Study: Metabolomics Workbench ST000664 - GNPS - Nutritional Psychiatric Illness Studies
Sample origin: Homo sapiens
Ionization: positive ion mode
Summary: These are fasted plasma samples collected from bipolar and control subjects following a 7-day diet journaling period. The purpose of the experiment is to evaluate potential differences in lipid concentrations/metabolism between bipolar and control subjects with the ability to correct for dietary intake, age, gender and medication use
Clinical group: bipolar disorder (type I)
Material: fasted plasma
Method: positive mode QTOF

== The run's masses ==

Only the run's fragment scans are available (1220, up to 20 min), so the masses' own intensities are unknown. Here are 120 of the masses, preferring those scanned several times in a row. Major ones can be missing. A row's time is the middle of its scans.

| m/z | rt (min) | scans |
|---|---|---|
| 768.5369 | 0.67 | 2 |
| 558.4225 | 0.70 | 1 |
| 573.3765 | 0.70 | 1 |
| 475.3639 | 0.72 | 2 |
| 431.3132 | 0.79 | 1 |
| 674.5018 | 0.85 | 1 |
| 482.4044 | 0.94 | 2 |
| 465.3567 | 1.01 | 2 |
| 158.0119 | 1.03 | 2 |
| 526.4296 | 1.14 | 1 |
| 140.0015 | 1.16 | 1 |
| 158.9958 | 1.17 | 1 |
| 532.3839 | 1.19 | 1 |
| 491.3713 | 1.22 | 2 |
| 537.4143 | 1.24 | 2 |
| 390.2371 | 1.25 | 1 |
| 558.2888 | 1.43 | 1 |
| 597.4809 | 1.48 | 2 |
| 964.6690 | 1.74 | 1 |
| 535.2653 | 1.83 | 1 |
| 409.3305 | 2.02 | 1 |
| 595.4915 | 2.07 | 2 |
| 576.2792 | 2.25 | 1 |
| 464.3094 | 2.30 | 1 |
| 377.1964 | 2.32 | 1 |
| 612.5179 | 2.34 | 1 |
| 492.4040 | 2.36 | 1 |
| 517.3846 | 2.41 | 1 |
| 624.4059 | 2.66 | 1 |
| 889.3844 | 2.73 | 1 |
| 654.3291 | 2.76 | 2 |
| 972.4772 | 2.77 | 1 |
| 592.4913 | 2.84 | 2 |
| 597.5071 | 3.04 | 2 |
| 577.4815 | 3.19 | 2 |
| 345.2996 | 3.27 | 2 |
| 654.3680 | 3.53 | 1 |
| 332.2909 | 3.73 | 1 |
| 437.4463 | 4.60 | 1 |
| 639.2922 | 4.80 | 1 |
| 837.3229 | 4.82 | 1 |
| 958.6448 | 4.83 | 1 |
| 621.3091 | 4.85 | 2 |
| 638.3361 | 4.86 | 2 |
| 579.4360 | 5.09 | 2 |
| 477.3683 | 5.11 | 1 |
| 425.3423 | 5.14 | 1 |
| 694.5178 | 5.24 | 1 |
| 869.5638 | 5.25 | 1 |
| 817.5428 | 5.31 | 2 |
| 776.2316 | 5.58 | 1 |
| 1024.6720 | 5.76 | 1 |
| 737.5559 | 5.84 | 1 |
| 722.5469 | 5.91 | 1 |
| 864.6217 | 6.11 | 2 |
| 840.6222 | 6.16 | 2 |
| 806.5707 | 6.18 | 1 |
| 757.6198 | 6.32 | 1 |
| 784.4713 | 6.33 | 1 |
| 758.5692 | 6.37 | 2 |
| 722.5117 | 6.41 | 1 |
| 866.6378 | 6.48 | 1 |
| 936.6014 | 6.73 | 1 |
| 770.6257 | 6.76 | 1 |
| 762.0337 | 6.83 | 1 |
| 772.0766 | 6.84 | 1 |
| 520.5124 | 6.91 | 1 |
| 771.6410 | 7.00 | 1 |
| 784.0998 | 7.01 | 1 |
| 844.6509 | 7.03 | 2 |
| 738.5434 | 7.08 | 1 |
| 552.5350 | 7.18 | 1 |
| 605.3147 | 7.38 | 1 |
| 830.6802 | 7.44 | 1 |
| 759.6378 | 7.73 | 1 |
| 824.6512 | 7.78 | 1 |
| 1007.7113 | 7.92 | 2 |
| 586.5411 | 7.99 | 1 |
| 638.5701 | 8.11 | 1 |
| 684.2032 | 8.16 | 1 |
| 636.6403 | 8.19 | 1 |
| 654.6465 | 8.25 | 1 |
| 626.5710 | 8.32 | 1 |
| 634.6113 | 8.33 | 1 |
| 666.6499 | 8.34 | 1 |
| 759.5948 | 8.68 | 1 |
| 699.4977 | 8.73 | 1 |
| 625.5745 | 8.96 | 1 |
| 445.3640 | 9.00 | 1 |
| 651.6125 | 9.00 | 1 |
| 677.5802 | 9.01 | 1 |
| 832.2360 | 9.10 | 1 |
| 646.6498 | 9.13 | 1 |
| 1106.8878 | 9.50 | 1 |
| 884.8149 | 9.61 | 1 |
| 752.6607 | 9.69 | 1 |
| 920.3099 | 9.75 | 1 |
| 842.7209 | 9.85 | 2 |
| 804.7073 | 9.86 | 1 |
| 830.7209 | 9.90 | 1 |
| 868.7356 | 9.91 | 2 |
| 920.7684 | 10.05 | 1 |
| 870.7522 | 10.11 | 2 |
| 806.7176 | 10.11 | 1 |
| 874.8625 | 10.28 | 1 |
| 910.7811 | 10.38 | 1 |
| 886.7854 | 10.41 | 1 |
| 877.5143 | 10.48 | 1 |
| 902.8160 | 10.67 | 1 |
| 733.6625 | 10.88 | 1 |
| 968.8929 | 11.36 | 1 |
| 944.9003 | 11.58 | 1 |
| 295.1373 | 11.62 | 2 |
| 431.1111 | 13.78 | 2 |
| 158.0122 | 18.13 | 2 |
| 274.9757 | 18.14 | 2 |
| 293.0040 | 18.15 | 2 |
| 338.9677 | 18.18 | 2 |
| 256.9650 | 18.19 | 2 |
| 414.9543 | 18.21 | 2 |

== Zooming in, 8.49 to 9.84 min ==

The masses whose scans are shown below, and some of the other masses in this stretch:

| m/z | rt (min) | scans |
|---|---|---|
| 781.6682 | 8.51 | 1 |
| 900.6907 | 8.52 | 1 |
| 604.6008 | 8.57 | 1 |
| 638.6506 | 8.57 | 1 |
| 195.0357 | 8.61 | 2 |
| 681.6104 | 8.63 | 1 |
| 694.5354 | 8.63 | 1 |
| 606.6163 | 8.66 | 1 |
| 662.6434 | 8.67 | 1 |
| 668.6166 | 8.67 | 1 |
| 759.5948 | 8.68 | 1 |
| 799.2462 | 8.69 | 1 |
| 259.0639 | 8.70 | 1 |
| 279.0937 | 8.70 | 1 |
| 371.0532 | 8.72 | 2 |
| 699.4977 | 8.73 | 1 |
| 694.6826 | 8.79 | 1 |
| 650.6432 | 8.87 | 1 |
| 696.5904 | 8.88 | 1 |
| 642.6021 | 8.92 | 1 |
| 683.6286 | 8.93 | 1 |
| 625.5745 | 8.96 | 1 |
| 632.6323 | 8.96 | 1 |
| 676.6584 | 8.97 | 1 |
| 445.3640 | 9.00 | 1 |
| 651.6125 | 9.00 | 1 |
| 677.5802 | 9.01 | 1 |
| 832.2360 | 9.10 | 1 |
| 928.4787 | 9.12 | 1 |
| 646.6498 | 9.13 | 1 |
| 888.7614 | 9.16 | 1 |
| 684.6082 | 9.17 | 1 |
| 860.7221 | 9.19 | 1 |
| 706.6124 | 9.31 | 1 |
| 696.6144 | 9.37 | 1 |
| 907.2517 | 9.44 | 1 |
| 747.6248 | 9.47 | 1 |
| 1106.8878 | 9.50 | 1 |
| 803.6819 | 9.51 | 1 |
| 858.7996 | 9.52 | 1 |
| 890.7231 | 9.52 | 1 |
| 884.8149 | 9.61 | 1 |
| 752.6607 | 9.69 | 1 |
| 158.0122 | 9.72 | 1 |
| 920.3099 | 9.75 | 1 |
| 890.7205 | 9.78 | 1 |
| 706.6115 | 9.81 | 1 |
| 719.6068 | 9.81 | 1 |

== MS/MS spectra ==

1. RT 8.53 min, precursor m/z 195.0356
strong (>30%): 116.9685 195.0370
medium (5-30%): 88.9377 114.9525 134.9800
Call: Likely inorganic or metal-containing ion.

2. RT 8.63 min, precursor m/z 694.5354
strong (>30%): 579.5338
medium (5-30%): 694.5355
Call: Best ion formula, uncertain: C37H77NO8P+. This ion alone may not settle the call.

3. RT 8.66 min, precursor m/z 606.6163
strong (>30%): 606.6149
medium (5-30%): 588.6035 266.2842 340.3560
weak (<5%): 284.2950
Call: Composition C40H80NO2+; not identified further.
Fragment ions:
- m/z 266.2842 C18H36N+
- m/z 284.2950 C18H38NO+
- m/z 340.3560 C22H46NO+
- m/z 606.6149 C40H80NO2+ (precursor)
Ranked candidates for C40H79NO2 [M+H]+:
- N-[(E,2S,3R)-3-hydroxyoctadec-4-en-2-yl]docosanamide, CCCCCCCCCCCCCC=CC(O)C(C)NC(=O)CCCCCCCCCCCCCCCCCCCCC, p=0.43
- CCCCCCCCCCCCCC=CC(O)CCNC(=O)CCCCCCCCCCCCCCCCCCCCC (in silico), p=0.03
- CCCCCCCCCCCCCC=CCC(CO)NC(=O)CCCCCCCCCCCCCCCCCCCCC (in silico), p=0.03
- something else, p=0.51

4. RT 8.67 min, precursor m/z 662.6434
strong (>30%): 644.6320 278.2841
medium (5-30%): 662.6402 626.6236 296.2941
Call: Tentatively the lipid Cer 43:2;O2 (C43H83NO3, [M+H]+).
Fragment ions:
- m/z 278.2841 C19H36N+
- m/z 296.2941 C19H38NO+
- m/z 626.6236 C43H80NO+ (loss of 2 H2O)
- m/z 644.6320 C43H82NO2+ (loss of H2O)
- m/z 662.6402 C43H84NO3+ (precursor)

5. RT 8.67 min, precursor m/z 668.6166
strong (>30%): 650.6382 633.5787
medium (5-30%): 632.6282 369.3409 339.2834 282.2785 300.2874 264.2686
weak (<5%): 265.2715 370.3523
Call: Composition C41H82NO5+; not identified further. A better scan would help confirm this.

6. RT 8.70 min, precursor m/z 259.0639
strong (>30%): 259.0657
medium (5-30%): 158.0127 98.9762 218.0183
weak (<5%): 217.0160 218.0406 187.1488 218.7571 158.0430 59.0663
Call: Likely iron adduct ion: FeC13H17NO+.

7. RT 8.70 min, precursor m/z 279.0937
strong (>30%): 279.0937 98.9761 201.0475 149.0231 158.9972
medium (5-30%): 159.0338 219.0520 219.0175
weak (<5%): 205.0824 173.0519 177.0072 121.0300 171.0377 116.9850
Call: Composition C18H16OP+; not identified further. Some main peaks are unassigned, so the spectrum may be mixed.

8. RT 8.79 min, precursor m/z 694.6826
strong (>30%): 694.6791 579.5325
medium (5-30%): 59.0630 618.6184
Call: Likely inorganic or metal-containing ion.

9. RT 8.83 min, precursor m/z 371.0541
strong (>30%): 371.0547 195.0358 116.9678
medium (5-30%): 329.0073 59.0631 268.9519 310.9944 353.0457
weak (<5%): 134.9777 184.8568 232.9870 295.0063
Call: Likely metal adduct ion.

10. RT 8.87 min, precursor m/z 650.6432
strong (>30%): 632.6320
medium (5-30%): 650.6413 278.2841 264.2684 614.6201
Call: Tentatively the lipid Cer 42:1;O2 (C42H83NO3, [M+H]+).
Fragment ions:
- m/z 264.2684 C18H34N+
- m/z 278.2841 C19H36N+
- m/z 632.6320 C42H82NO2+ (loss of H2O)
- m/z 650.6413 C42H84NO3+ (precursor)

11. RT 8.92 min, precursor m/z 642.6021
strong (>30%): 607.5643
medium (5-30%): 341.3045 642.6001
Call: Best ion formula, uncertain: C39H80NO5+.
Fragment ions:
- m/z 341.3045 C21H41O3+
- m/z 607.5643 C39H75O4+ (loss of H2O + NH3)
- m/z 642.6001 C39H80NO5+ (precursor)

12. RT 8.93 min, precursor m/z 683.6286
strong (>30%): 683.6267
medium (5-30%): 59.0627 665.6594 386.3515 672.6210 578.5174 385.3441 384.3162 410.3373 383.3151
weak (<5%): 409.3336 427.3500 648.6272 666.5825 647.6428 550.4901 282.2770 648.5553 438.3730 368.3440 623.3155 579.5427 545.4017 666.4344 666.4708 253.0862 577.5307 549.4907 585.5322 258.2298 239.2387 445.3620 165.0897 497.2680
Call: Composition C41H83N2O5+; not identified further. This ion alone may not settle the call.

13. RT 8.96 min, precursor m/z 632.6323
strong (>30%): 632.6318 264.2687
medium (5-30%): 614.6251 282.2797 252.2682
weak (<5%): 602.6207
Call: Cer 18:1;O2/24:0, C42H83NO3, [M+H-H2O]+; ceramide by its class-specific fragments.
Fragment ions:
- m/z 252.2682 C17H34N+
- m/z 264.2687 C18H34N+
- m/z 282.2797 C18H36NO+
- m/z 602.6207 C41H80NO+ (loss of CH2O)
- m/z 614.6251 C42H80NO+ (loss of H2O)
- m/z 632.6318 C42H82NO2+ (precursor)

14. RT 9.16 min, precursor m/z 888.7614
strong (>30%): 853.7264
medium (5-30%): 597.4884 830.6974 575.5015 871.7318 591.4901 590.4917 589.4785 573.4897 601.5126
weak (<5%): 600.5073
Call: Ion C55H102NO7+, likely [M+NH4]+ of C55H98O7; structure open.
Fragment ions:
- m/z 573.4897 C37H65O4+
- m/z 575.5015 C37H67O4+
- m/z 591.4901 C36H65NO5+•
- m/z 830.6974 C52H94O7+•
- m/z 853.7264 C55H97O6+ (loss of H2O + NH3)

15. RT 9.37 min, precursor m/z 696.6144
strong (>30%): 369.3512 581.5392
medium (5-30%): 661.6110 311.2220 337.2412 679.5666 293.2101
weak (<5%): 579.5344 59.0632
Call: Ranked ion formulas (unconfirmed): C42H82NO6+, score 0.56. Assuming C42H82NO6+: assigned product ions: 579.5344 C37H71O4+, 369.3512 C27H45+, 311.2220 C18H31O4+, 293.2101 C18H29O3+. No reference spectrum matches.

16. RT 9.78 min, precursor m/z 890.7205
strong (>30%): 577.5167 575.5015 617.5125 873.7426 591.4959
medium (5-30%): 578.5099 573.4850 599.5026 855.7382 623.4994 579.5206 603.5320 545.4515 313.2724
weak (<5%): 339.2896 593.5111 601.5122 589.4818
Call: Best ion formula, uncertain: C57H96NO6+.
Fragment ions:
- m/z 313.2724 C19H37O3+
- m/z 339.2896 C21H39O3+
- m/z 573.4850 C37H65O4+
- m/z 575.5015 C37H67O4+
- m/z 577.5167 C37H69O4+
- m/z 578.5099 C40H66O2+•
- m/z 589.4818 C37H65O5+
- m/z 591.4959 C37H67O5+
- m/z 593.5111 C37H69O5+
- m/z 599.5026 C39H67O4+
- m/z 603.5320 C39H71O4+
- m/z 617.5125 C39H69O5+

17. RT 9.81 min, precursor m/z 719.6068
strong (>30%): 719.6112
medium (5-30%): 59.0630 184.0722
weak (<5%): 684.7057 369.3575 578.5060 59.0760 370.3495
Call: sphingomyelin; SM 35:0;O2; C40H83N2O6P; [M+H]+.
Fragment ions:
- m/z 370.3495 C26H44N+
- m/z 719.6112 C40H84N2O6P+ (precursor)

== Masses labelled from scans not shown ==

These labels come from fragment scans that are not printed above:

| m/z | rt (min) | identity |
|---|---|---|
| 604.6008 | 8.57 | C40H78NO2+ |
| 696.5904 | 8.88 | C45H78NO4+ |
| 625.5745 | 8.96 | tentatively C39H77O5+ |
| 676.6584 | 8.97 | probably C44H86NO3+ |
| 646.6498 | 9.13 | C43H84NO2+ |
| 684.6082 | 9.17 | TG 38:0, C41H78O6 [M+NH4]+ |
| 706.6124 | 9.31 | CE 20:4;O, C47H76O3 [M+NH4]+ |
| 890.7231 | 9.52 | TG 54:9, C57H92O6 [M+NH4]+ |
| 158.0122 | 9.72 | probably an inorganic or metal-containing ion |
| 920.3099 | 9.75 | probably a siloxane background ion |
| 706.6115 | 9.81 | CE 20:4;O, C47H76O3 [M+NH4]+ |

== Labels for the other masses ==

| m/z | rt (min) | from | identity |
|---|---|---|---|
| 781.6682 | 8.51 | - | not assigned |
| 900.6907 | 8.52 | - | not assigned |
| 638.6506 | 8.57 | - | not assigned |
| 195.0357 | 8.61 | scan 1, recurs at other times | probably an inorganic or metal-containing ion (perhaps background, or a peak's tail) |
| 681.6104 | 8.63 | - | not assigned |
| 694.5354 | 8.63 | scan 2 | tentatively C37H77NO8P+ |
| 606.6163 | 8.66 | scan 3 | C40H80NO2+ |
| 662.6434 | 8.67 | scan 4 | tentatively Cer 43:2;O2, C43H83NO3 [M+H]+ |
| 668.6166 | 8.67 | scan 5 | probably C41H82NO5+ |
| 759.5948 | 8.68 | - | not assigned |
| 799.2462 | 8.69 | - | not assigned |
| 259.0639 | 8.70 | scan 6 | probably an iron adduct ion |
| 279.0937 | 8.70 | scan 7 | probably C18H16OP+ (the spectrum may be mixed) |
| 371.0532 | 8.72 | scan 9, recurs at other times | probably a metal adduct ion (perhaps background, or a peak's tail) |
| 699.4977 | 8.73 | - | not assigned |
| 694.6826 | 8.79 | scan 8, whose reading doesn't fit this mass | not assigned |
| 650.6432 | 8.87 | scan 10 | tentatively Cer 42:1;O2, C42H83NO3 [M+H]+ |
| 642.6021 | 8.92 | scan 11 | tentatively C39H80NO5+ |
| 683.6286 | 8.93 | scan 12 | probably C41H83N2O5+ |
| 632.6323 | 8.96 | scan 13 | Cer 18:1;O2/24:0, C42H83NO3 [M+H-H2O]+ |
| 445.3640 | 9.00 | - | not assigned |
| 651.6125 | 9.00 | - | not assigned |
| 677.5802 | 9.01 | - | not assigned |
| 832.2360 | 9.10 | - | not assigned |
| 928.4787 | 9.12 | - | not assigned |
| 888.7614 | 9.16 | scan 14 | probably C55H98O7 [M+NH4]+ |
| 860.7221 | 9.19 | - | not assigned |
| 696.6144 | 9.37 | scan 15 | not assigned |
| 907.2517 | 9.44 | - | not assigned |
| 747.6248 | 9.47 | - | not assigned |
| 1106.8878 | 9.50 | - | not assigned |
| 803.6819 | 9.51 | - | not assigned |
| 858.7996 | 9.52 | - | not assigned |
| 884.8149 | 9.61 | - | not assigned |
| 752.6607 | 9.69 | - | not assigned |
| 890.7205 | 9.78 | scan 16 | tentatively C57H96NO6+ |
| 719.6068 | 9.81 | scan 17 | SM 35:0;O2, C40H83N2O6P [M+H]+ |